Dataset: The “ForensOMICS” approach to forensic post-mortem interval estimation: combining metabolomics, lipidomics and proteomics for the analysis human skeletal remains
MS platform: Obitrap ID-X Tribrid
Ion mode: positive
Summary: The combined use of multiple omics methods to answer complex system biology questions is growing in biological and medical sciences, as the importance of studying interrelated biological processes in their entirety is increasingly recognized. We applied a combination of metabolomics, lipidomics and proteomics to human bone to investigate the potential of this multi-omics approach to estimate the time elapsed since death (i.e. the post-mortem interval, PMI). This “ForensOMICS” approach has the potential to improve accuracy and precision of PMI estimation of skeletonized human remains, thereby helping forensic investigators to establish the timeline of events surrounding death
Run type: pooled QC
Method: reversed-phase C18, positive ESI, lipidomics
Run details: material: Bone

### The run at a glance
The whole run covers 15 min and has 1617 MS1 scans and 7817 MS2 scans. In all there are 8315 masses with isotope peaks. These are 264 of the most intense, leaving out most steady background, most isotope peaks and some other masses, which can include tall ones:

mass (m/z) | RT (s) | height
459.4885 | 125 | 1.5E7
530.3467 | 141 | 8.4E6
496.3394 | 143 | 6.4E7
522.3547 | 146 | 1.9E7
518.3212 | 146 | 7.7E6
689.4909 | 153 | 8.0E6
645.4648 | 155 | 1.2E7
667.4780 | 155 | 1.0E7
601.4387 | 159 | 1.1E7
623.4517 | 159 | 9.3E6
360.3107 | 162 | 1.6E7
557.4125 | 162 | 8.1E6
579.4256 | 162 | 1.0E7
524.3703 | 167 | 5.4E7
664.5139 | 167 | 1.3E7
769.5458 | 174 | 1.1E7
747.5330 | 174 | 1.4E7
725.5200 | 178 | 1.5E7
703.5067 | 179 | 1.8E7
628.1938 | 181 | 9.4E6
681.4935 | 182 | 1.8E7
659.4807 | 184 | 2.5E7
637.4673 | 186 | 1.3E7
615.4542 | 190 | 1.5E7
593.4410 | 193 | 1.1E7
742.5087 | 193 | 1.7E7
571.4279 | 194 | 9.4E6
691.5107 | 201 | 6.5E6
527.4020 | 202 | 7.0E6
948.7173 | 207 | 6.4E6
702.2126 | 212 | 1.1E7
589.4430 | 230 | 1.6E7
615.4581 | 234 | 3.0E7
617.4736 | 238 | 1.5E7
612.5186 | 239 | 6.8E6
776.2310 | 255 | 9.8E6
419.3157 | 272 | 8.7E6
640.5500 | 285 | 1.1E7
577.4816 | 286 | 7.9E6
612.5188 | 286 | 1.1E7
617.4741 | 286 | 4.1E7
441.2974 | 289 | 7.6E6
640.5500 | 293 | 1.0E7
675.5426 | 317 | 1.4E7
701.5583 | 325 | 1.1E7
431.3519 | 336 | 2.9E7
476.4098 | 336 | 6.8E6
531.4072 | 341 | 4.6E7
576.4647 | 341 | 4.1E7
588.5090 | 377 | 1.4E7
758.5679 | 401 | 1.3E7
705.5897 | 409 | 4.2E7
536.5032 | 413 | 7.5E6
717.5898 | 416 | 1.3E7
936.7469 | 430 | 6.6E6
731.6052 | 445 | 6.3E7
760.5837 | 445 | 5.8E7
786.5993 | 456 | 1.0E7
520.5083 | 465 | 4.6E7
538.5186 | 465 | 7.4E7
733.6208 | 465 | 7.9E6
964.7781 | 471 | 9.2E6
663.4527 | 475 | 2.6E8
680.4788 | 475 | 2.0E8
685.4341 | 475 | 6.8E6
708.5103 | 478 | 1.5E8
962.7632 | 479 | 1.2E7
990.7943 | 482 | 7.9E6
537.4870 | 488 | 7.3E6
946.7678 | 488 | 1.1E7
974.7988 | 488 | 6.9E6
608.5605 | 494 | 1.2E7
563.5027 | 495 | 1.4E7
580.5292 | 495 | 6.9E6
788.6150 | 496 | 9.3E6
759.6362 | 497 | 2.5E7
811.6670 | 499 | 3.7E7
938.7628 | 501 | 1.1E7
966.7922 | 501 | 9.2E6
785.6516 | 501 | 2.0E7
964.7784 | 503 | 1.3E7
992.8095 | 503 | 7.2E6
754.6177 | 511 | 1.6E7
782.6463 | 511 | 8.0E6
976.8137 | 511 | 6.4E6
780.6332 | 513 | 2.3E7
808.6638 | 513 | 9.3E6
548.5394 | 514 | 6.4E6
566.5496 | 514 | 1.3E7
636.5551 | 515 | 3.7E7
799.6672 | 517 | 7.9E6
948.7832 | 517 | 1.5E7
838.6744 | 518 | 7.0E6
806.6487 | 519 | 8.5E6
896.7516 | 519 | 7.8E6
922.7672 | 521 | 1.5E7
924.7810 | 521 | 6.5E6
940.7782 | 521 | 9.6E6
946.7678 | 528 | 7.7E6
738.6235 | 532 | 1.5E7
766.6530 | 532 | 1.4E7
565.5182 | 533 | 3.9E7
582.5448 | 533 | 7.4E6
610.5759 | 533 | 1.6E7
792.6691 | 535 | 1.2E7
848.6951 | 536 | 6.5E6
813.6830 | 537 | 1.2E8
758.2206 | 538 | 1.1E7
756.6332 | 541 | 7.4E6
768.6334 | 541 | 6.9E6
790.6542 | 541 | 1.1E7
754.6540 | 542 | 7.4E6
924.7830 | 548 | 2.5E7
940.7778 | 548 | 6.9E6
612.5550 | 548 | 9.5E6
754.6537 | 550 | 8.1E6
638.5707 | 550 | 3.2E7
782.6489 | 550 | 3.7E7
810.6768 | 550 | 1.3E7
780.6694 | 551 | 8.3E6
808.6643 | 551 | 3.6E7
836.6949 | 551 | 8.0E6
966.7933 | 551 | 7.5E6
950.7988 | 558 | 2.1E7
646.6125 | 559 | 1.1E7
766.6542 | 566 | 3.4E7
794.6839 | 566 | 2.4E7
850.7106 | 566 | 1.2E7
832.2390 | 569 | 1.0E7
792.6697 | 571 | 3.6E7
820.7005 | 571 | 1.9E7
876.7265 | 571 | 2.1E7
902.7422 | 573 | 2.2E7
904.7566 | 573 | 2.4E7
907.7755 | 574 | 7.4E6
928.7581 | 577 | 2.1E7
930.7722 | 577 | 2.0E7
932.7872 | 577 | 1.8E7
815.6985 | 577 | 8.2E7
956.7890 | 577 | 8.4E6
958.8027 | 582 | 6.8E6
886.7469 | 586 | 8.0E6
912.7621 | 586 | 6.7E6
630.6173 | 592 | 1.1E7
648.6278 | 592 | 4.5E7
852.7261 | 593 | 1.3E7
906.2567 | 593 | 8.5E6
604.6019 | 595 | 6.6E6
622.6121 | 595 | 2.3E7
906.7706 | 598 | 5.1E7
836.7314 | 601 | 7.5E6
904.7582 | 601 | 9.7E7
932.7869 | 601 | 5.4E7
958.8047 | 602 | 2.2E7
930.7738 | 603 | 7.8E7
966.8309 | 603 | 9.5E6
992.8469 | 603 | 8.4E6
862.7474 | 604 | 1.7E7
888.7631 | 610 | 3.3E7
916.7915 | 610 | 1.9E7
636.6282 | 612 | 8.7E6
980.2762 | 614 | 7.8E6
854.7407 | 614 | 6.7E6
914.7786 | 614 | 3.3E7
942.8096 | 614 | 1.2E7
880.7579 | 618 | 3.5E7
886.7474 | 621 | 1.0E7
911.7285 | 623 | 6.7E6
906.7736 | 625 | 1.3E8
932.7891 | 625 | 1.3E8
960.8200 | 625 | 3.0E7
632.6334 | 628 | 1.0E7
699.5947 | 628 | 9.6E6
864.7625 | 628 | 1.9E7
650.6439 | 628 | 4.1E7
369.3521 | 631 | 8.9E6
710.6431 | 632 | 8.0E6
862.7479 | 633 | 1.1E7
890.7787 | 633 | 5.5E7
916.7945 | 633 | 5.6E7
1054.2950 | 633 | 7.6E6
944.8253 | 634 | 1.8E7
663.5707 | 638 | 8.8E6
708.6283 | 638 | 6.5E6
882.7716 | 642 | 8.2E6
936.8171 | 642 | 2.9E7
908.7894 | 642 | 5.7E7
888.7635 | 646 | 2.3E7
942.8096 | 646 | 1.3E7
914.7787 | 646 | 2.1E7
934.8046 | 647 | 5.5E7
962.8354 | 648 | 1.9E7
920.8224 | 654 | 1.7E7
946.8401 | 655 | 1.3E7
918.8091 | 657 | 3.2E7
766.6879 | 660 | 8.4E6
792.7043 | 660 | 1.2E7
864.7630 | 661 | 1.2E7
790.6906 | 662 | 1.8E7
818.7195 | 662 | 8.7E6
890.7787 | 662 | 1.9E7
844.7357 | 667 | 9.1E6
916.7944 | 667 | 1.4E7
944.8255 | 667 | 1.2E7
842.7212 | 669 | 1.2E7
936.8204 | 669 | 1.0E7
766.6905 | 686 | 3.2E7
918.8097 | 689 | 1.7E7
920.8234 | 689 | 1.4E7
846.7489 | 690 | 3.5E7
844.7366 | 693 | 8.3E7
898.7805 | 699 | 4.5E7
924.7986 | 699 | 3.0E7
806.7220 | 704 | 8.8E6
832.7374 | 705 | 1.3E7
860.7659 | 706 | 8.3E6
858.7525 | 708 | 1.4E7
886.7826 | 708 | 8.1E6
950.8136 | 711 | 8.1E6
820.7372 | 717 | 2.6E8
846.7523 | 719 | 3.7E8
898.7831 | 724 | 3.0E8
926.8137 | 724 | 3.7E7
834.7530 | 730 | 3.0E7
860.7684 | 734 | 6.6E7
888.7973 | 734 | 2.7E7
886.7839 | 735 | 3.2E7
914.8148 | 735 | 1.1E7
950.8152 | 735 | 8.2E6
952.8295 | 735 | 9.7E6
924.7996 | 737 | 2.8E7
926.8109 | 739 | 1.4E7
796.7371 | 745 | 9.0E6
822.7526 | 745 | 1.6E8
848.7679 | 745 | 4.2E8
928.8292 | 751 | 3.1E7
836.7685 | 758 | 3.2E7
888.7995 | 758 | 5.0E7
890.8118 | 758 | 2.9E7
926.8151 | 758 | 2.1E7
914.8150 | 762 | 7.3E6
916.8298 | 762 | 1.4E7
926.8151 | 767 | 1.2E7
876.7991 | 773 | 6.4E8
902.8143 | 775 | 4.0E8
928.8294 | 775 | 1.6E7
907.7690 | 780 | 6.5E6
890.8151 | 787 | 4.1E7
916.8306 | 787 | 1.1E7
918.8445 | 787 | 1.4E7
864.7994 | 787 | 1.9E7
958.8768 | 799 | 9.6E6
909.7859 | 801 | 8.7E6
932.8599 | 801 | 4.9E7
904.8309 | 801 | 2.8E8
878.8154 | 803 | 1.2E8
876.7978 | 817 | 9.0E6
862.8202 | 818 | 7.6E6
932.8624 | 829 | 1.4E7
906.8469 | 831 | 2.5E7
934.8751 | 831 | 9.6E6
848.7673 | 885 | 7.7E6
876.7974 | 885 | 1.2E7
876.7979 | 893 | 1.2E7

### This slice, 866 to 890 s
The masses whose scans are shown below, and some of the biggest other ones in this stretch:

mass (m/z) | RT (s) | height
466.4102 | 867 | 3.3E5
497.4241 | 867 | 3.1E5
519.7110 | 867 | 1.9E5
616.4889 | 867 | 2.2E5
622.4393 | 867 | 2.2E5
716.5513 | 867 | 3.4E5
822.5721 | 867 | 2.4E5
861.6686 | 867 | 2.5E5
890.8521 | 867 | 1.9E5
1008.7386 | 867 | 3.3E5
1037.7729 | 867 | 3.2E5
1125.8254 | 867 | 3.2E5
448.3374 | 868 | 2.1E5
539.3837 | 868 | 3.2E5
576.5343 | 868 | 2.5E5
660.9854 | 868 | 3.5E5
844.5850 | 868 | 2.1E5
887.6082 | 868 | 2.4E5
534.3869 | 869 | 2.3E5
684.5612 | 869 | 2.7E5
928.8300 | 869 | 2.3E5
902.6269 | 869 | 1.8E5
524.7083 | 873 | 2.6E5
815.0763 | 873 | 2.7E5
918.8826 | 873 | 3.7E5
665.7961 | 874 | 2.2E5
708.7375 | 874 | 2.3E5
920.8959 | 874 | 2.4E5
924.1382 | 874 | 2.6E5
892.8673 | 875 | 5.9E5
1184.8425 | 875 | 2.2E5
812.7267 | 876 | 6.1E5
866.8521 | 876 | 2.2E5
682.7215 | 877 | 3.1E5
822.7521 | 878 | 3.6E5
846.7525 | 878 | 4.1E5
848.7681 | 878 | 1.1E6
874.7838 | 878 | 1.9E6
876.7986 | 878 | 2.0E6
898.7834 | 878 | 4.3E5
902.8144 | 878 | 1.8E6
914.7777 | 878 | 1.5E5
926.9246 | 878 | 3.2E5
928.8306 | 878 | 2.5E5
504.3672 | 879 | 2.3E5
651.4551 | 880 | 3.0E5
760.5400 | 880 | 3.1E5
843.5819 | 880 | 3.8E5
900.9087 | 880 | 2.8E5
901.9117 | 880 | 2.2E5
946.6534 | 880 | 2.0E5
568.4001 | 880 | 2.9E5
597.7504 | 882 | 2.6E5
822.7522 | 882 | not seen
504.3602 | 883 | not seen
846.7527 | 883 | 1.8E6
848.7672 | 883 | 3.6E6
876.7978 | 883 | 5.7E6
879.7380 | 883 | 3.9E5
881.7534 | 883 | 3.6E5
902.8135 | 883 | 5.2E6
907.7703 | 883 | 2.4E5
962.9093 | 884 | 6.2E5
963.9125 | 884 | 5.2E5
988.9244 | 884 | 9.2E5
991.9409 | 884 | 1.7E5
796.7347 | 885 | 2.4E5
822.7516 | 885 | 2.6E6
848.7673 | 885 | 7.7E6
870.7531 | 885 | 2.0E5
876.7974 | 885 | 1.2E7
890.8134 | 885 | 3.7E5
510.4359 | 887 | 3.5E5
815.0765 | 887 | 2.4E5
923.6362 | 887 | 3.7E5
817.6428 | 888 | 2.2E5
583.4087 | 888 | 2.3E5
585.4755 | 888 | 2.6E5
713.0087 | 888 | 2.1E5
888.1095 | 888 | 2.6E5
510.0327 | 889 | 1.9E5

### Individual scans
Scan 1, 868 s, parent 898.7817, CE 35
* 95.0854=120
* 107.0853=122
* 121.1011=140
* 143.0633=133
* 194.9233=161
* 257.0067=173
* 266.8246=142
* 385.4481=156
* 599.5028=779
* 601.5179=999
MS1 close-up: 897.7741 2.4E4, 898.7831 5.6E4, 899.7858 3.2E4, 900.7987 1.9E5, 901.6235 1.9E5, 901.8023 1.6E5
Likely formula C57H100O6 ([M+NH4]+, ion C57H104NO6+).
Assigned peaks: m/z 601.5179 C39H69O4+ | m/z 599.5028 C39H67O4+ | m/z 121.1011 C9H13+ | m/z 107.0853 C8H11+ | m/z 95.0854 C7H11+

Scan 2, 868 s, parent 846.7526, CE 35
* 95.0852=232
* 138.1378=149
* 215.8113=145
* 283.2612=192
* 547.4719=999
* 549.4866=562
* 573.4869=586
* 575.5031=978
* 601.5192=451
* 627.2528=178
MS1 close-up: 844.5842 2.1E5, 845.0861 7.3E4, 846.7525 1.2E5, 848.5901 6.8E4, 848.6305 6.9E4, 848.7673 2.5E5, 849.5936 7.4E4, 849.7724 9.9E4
triacylglycerol; TG 50:3; C53H96O6; [M+NH4]+.
Assigned peaks: m/z 601.5192 C39H69O4+ | m/z 575.5031 C37H67O4+ | m/z 573.4869 C37H65O4+ | m/z 549.4866 C35H65O4+ | m/z 547.4719 C35H63O4+ | m/z 283.2612 C18H35O2+ | m/z 95.0852 C7H11+

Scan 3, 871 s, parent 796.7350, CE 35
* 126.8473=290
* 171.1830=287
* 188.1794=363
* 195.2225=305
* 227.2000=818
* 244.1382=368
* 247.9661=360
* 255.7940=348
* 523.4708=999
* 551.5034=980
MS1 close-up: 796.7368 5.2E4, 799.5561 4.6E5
[M+NH4]+ of TG 46:0, C49H94O6 (rule-based lipid annotation).
Assigned peaks: m/z 551.5034 C35H67O4+ | m/z 523.4708 C33H63O4+ | m/z 227.2000 C14H27O2+

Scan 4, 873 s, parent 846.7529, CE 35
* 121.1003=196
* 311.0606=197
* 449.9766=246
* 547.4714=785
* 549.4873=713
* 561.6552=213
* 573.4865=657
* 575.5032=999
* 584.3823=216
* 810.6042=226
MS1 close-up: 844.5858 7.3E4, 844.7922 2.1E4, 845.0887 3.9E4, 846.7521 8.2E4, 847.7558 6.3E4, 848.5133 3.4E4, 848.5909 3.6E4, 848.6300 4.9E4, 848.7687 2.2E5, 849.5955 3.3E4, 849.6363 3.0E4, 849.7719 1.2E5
[M+NH4]+ of TG 50:3, C53H96O6 (rule-based lipid annotation). Only the total of carbons and double bonds is known.
Assigned peaks: m/z 575.5032 C37H67O4+ | m/z 573.4865 C37H65O4+ | m/z 549.4873 C35H65O4+ | m/z 547.4714 C35H63O4+ | m/z 121.1003 C9H13+

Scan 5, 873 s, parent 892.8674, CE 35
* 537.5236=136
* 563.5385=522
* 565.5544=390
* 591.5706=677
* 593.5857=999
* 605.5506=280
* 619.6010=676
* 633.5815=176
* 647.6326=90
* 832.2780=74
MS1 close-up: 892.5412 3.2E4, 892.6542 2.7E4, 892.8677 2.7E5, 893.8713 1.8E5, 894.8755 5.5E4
Ion formula probably C57H114NO5+.
Assigned peaks: m/z 647.6326 C43H83O3+ | m/z 619.6010 C41H79O3+ | m/z 593.5857 C39H77O3+ | m/z 591.5706 C39H75O3+ | m/z 565.5544 C37H73O3+ | m/z 563.5385 C37H71O3+ | m/z 537.5236 C35H69O3+

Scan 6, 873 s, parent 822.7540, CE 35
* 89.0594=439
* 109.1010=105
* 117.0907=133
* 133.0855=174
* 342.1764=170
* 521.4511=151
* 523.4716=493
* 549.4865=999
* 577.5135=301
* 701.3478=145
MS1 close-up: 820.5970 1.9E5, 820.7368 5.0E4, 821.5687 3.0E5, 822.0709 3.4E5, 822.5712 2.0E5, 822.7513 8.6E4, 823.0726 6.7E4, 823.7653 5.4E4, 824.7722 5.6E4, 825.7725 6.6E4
Likely formula C51H96O6 ([M+NH4]+, ion C51H100NO6+).
Assigned peaks: m/z 549.4865 C35H65O4+ | m/z 523.4716 C33H63O4+ | m/z 117.0907 C6H13O2+ | m/z 109.1010 C8H13+

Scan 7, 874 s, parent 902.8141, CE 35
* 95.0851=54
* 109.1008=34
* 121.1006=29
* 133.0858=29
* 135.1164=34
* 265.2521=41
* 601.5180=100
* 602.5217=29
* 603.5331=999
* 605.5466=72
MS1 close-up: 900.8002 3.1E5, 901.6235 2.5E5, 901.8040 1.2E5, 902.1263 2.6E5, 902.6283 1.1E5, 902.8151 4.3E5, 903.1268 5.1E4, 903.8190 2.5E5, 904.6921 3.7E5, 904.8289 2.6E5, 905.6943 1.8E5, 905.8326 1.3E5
triacylglycerol; TG 54:3; C57H104O6; [M+NH4]+.
Assigned peaks: m/z 605.5466 C39H73O4+ | m/z 603.5331 C39H71O4+ | m/z 601.5180 C39H69O4+ | m/z 265.2521 C18H33O+ | m/z 95.0851 C7H11+

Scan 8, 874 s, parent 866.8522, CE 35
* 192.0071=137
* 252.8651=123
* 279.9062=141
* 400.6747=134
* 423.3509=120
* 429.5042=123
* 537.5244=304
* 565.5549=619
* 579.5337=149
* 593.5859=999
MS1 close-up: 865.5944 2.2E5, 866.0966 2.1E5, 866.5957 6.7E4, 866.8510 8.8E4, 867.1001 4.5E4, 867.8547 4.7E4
Ion formula probably C55H112NO5+.
Assigned peaks: m/z 593.5859 C39H77O3+ | m/z 565.5549 C37H73O3+ | m/z 537.5244 C35H69O3+

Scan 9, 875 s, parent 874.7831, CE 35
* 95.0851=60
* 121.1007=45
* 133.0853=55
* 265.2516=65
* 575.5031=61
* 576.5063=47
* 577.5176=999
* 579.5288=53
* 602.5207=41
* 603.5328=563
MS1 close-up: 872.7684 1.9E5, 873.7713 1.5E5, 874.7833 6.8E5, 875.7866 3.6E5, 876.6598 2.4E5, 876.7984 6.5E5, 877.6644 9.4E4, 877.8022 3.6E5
triacylglycerol; TG 52:3; C55H100O6; [M+NH4]+. Sum composition; the individual chains are not resolved.
Assigned peaks: m/z 603.5328 C39H71O4+ | m/z 577.5176 C37H69O4+ | m/z 575.5031 C37H67O4+ | m/z 265.2516 C18H33O+ | m/z 121.1007 C9H13+ | m/z 95.0851 C7H11+

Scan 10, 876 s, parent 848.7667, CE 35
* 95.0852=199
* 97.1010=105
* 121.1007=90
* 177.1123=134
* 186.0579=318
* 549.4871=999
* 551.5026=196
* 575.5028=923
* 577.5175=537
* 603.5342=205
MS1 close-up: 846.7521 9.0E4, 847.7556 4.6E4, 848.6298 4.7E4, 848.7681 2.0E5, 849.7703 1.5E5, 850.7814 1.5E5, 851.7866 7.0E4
Lipid: TG 50:2 (C53H98O6, [M+NH4]+).
Assigned peaks: m/z 603.5342 C39H71O4+ | m/z 577.5175 C37H69O4+ | m/z 575.5028 C37H67O4+ | m/z 551.5026 C35H67O4+ | m/z 549.4871 C35H65O4+ | m/z 121.1007 C9H13+ | m/z 97.1010 C7H13+ | m/z 95.0852 C7H11+

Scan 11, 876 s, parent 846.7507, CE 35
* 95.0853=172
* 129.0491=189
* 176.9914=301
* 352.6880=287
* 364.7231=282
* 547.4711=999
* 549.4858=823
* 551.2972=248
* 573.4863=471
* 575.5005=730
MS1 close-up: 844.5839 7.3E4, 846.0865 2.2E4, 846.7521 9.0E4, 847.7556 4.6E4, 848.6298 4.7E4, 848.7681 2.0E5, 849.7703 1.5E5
Lipid: TG 50:3 (C53H96O6, [M+NH4]+). Only the total of carbons and double bonds is known.
Assigned peaks: m/z 575.5005 C37H67O4+ | m/z 573.4863 C37H65O4+ | m/z 549.4858 C35H65O4+ | m/z 547.4711 C35H63O4+ | m/z 95.0853 C7H11+

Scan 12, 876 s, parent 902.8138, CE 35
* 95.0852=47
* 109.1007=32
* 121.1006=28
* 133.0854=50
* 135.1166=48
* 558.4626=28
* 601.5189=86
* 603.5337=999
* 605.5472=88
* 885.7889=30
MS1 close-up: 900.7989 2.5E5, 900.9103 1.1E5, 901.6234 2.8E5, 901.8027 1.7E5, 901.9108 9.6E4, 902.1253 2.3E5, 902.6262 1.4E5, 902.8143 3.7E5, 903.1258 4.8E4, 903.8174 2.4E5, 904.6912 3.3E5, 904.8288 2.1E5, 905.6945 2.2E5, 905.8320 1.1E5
[M+NH4]+ of TG 54:3, C57H104O6 (rule-based lipid annotation).
Assigned peaks: m/z 605.5472 C39H73O4+ | m/z 603.5337 C39H71O4+ | m/z 601.5189 C39H69O4+ | m/z 135.1166 C10H15+ | m/z 95.0852 C7H11+

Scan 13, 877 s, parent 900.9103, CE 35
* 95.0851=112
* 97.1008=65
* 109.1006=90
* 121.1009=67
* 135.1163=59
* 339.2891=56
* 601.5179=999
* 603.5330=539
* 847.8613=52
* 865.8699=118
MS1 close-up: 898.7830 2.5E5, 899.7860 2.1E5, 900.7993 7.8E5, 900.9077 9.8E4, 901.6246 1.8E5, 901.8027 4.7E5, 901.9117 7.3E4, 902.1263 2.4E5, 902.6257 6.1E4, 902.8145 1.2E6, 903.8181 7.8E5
Ion formula probably C60H118NO3+. This scan alone may not settle the call. Some main peaks are unassigned, so the spectrum may be mixed. The spectrum may be mixed.

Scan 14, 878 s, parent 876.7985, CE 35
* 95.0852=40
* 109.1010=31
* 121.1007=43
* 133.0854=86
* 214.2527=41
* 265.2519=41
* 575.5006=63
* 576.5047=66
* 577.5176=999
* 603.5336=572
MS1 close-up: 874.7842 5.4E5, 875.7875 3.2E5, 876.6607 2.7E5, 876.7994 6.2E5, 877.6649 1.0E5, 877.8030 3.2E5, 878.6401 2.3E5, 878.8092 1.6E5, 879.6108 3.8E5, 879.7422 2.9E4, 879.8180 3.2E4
Lipid: TG 52:2 (C55H102O6, [M+NH4]+). Sum composition; the individual chains are not resolved.
Assigned peaks: m/z 603.5336 C39H71O4+ | m/z 577.5176 C37H69O4+ | m/z 575.5006 C37H67O4+ | m/z 265.2519 C18H33O+ | m/z 214.2527 C14H32N+ | m/z 121.1007 C9H13+ | m/z 95.0852 C7H11+

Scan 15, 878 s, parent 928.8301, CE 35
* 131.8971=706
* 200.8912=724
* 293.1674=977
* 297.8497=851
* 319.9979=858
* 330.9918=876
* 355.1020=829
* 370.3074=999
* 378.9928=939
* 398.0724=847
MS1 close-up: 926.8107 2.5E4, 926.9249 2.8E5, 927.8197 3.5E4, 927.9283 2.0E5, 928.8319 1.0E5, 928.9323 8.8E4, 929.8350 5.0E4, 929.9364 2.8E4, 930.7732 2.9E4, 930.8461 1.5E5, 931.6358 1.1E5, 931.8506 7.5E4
Ion formula probably C59H110NO6+.

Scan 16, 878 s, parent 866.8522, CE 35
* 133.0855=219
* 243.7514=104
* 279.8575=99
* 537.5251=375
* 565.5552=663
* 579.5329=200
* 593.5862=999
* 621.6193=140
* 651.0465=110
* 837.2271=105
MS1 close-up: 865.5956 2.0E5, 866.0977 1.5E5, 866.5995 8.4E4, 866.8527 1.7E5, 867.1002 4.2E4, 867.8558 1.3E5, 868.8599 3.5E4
Likely formula C55H108O5 ([M+NH4]+, ion C55H112NO5+).
Assigned peaks: m/z 593.5862 C39H77O3+ | m/z 565.5552 C37H73O3+

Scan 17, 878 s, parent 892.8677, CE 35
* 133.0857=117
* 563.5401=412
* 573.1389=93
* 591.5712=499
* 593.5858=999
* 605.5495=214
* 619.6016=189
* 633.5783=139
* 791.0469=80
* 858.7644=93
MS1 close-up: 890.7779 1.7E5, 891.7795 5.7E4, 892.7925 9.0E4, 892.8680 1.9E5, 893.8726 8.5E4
Ion formula probably C57H114NO5+.
Assigned peaks: m/z 619.6016 C41H79O3+ | m/z 593.5858 C39H77O3+ | m/z 591.5712 C39H75O3+ | m/z 563.5401 C37H71O3+

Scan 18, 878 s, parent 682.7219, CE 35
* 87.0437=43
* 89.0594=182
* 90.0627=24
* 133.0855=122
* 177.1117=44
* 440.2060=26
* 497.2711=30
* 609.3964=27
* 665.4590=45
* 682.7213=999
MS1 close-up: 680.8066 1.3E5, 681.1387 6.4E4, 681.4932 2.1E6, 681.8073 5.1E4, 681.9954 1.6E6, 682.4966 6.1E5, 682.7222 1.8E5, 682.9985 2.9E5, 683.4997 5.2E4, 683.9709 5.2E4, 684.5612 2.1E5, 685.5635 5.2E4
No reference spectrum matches. No formula scored well. Fragments with one fitting formula: 133.0855 C6H13O3+, 89.0594 C4H9O2+, 87.0437 C4H7O2+. Commonly read as 133.0855 (polyethylene glycol unit), 89.0594 (polyethylene glycol unit), though other structures fit. The spectrum may be mixed.

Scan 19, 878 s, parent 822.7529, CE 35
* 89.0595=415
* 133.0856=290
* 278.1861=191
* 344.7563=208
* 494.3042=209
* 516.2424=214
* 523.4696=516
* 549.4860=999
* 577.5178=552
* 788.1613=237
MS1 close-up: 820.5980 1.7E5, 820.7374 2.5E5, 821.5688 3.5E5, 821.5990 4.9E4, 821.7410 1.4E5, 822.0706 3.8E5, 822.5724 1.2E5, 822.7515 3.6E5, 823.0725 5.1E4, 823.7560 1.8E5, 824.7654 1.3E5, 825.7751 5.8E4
Ion formula C51H100NO6+; adduct and structure open.
Assigned peaks: m/z 577.5178 C37H69O4+ | m/z 549.4860 C35H65O4+ | m/z 523.4696 C33H63O4+ | m/z 278.1861 C17H26O3+•

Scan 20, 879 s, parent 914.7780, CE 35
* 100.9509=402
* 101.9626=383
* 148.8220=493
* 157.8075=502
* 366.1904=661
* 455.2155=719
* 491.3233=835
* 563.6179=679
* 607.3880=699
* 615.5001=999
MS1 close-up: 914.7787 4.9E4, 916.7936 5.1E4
Ion formula C57H104NO7+; adduct and structure open. This scan alone may not settle the call. Some main peaks are unassigned, so the spectrum may be mixed.

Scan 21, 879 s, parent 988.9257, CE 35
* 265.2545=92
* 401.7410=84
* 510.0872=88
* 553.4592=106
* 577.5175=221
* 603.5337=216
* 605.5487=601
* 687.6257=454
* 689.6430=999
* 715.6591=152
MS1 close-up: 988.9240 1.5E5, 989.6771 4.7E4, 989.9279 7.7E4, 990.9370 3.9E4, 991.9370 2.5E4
[M+NH4]+ of TG 60:2, C63H118O6 (rule-based lipid annotation).
Assigned peaks: m/z 715.6591 C47H87O4+ | m/z 689.6430 C45H85O4+ | m/z 687.6257 C45H83O4+ | m/z 605.5487 C39H73O4+ | m/z 603.5337 C39H71O4+ | m/z 577.5175 C37H69O4+

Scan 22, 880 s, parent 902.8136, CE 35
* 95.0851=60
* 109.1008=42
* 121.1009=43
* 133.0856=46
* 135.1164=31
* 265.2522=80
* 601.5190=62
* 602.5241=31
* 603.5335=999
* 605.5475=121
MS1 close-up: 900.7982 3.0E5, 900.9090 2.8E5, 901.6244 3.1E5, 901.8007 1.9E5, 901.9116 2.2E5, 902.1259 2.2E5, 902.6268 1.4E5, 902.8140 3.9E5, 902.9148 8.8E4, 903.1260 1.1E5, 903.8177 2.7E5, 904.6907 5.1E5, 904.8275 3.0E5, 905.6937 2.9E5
[M+NH4]+ of TG 54:3, C57H104O6 (rule-based lipid annotation).
Assigned peaks: m/z 605.5475 C39H73O4+ | m/z 603.5335 C39H71O4+ | m/z 601.5190 C39H69O4+ | m/z 265.2522 C18H33O+ | m/z 121.1009 C9H13+ | m/z 109.1008 C8H13+ | m/z 95.0851 C7H11+

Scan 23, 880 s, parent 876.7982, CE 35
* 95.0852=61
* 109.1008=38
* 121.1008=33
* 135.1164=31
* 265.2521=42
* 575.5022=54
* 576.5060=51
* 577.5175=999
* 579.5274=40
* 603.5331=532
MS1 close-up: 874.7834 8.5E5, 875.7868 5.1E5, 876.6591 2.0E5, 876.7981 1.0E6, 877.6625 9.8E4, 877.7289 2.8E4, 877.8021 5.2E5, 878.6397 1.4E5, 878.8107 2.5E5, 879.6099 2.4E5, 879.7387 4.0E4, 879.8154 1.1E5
Level 3: TG 52:2 | C55H102O6 | [M+NH4]+.
Assigned peaks: m/z 603.5331 C39H71O4+ | m/z 577.5175 C37H69O4+ | m/z 575.5022 C37H67O4+ | m/z 265.2521 C18H33O+ | m/z 95.0852 C7H11+

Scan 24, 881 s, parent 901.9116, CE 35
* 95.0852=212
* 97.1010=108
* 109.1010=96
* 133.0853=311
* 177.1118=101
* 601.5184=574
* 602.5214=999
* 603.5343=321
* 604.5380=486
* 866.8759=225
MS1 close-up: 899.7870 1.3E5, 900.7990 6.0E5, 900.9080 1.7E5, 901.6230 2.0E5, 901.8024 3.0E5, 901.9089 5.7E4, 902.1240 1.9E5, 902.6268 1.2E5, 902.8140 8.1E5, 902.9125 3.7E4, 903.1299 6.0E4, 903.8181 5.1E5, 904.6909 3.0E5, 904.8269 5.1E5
Ion formula probably C60H118NO3+. The selected precursor is its M+1 isotope peak. The spectrum may be mixed.

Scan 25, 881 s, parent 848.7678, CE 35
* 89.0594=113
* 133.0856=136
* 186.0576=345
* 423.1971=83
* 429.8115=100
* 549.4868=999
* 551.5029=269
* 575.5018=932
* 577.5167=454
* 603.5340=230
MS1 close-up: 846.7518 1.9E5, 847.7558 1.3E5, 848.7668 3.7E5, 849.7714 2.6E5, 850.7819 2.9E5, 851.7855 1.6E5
triacylglycerol; TG 50:2; C53H98O6; [M+NH4]+. Sum composition; the individual chains are not resolved.
Assigned peaks: m/z 603.5340 C39H71O4+ | m/z 577.5167 C37H69O4+ | m/z 575.5018 C37H67O4+ | m/z 551.5029 C35H67O4+ | m/z 549.4868 C35H65O4+

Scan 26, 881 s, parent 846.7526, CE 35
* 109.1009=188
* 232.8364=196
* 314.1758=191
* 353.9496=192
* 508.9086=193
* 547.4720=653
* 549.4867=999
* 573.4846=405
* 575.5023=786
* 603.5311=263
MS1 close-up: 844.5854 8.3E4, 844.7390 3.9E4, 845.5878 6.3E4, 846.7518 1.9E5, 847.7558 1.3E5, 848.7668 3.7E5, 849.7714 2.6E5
triacylglycerol; TG 50:3; C53H96O6; [M+NH4]+.
Assigned peaks: m/z 603.5311 C39H71O4+ | m/z 575.5023 C37H67O4+ | m/z 573.4846 C37H65O4+ | m/z 549.4867 C35H65O4+ | m/z 547.4720 C35H63O4+ | m/z 109.1009 C8H13+

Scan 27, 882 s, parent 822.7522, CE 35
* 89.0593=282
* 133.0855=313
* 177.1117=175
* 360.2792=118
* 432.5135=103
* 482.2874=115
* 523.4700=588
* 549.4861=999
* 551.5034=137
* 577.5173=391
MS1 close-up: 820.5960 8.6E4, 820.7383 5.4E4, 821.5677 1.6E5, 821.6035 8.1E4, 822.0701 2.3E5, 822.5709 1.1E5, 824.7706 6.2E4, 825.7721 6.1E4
Lipid: TG 48:1 (C51H96O6, [M+NH4]+).
Assigned peaks: m/z 577.5173 C37H69O4+ | m/z 551.5034 C35H67O4+ | m/z 549.4861 C35H65O4+ | m/z 523.4700 C33H63O4+ | m/z 360.2792 C27H36+•

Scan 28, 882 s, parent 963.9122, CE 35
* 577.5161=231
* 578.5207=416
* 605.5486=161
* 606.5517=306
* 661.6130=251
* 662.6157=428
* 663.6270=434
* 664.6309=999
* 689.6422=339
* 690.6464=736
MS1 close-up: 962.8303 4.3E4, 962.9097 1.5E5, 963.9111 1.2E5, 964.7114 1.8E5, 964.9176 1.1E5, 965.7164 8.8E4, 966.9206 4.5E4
Ion formula C61H120NO6+; adduct and structure open. The selected precursor is its M+1 isotope peak.

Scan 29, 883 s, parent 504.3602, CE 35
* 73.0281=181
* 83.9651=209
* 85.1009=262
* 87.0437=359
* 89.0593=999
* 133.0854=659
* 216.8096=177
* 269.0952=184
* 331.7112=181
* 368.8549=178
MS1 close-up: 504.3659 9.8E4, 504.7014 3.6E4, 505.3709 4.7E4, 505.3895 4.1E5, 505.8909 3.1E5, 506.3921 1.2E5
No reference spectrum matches. No formula scored well. Fragments with one fitting formula: 133.0854 C6H13O3+, 89.0593 C4H9O2+, 87.0437 C4H7O2+, 85.1009 C6H13+, 73.0281 C3H5O2+. Commonly read as 133.0854 (polyethylene glycol unit), 89.0593 (polyethylene glycol unit), though other structures fit.

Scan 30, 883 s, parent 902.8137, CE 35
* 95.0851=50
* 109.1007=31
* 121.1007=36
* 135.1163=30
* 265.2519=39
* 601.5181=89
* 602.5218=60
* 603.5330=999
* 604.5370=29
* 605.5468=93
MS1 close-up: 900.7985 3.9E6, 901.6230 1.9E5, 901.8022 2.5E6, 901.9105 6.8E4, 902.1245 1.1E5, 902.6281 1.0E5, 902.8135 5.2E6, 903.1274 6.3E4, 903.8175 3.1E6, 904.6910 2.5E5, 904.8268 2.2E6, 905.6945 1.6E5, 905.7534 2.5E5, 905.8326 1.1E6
Lipid: TG 54:3 (C57H104O6, [M+NH4]+). Sum composition; the individual chains are not resolved.
Assigned peaks: m/z 605.5468 C39H73O4+ | m/z 603.5330 C39H71O4+ | m/z 601.5181 C39H69O4+ | m/z 95.0851 C7H11+

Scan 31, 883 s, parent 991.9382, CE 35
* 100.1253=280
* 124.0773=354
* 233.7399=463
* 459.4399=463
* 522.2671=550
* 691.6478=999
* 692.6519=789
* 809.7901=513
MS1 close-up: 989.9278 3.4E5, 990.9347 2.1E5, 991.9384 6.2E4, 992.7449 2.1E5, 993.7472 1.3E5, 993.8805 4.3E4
Ion formula probably C62H123N2O6+. This ion alone may not settle the call.
Assigned peaks: m/z 809.7901 C52H105O5+ | m/z 692.6519 C44H86NO4+ | m/z 459.4399 C28H59O4+

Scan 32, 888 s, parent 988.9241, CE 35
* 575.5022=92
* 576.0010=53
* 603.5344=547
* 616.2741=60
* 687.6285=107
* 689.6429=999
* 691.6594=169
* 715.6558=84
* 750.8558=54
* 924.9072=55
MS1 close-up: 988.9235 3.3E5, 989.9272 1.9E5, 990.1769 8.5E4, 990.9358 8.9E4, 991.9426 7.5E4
Level 3: TG 60:2 | C63H118O6 | [M+NH4]+.
Assigned peaks: m/z 924.9072 C62H118NO3+ (loss of CH2O2 + H2O) | m/z 715.6558 C47H87O4+ | m/z 691.6594 C45H87O4+ | m/z 689.6429 C45H85O4+ | m/z 687.6285 C45H83O4+ | m/z 603.5344 C39H71O4+ | m/z 575.5022 C37H67O4+

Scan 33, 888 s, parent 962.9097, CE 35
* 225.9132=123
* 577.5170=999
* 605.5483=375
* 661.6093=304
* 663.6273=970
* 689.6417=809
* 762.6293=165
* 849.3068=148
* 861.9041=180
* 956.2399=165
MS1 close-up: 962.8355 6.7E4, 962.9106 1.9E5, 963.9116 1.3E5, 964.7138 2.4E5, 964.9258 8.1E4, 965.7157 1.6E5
triacylglycerol; TG 58:1; C61H116O6; [M+NH4]+.
Assigned peaks: m/z 689.6417 C45H85O4+ | m/z 663.6273 C43H83O4+ | m/z 661.6093 C43H81O4+ | m/z 605.5483 C39H73O4+ | m/z 577.5170 C37H69O4+

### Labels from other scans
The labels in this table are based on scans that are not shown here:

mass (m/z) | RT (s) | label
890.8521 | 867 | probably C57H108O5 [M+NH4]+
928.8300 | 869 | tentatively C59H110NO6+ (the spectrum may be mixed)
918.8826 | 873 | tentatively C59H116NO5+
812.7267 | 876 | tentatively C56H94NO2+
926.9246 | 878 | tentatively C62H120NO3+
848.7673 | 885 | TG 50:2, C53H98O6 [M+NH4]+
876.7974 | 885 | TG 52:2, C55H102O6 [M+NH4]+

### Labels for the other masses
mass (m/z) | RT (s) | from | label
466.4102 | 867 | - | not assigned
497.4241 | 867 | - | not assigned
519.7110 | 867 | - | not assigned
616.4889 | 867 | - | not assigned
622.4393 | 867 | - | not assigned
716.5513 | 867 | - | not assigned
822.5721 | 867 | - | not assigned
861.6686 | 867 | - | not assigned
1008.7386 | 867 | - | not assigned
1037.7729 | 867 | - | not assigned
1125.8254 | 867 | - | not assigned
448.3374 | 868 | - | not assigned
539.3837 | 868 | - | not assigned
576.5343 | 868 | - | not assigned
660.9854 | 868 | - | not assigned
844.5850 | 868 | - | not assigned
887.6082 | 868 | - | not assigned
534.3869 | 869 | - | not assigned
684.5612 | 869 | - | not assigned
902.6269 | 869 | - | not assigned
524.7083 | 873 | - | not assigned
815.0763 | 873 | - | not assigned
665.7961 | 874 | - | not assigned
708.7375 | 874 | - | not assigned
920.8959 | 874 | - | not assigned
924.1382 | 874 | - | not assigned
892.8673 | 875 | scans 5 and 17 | tentatively C57H114NO5+
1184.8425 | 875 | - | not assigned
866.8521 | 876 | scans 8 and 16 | probably C55H108O5 [M+NH4]+
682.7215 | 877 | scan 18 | not assigned
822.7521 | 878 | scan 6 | probably C51H96O6 [M+NH4]+
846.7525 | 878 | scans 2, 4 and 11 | TG 50:3, C53H96O6 [M+NH4]+
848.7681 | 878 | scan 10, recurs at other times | TG 50:2, C53H98O6 [M+NH4]+ (perhaps background, or a peak's tail)
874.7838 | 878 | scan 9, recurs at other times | TG 52:3, C55H100O6 [M+NH4]+ (perhaps background, or a peak's tail)
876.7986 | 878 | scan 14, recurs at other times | TG 52:2, C55H102O6 [M+NH4]+ (perhaps background, or a peak's tail)
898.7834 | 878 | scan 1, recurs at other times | probably C57H100O6 [M+NH4]+ (perhaps background, or a peak's tail)
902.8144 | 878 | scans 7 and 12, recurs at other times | TG 54:3, C57H104O6 [M+NH4]+ (perhaps background, or a peak's tail)
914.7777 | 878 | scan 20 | probably C57H104NO7+ (the spectrum may be mixed)
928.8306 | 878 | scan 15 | tentatively C59H110NO6+
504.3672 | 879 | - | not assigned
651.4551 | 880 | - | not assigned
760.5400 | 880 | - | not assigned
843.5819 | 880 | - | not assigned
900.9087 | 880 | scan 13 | tentatively C60H118NO3+ (the spectrum may be mixed)
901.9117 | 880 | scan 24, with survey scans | probably an isotope peak of 900.9087
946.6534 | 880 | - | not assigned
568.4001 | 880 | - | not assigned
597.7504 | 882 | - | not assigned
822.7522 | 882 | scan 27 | TG 48:1, C51H96O6 [M+NH4]+ (not in the survey scan, so doubtful)
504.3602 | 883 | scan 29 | not assigned
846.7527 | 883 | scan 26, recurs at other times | TG 50:3, C53H96O6 [M+NH4]+ (perhaps background, or a peak's tail)
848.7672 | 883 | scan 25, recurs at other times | TG 50:2, C53H98O6 [M+NH4]+ (perhaps background, or a peak's tail)
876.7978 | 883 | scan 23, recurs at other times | TG 52:2, C55H102O6 [M+NH4]+ (perhaps background, or a peak's tail)
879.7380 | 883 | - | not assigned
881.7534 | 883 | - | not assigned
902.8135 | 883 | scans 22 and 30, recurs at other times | TG 54:3, C57H104O6 [M+NH4]+ (perhaps background, or a peak's tail)
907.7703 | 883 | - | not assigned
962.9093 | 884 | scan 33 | TG 58:1, C61H116O6 [M+NH4]+
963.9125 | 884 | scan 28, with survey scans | probably an isotope peak of 962.9093
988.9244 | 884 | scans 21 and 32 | TG 60:2, C63H118O6 [M+NH4]+
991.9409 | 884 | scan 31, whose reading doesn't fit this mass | not assigned
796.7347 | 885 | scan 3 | TG 46:0, C49H94O6 [M+NH4]+
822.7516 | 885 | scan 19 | C51H100NO6+
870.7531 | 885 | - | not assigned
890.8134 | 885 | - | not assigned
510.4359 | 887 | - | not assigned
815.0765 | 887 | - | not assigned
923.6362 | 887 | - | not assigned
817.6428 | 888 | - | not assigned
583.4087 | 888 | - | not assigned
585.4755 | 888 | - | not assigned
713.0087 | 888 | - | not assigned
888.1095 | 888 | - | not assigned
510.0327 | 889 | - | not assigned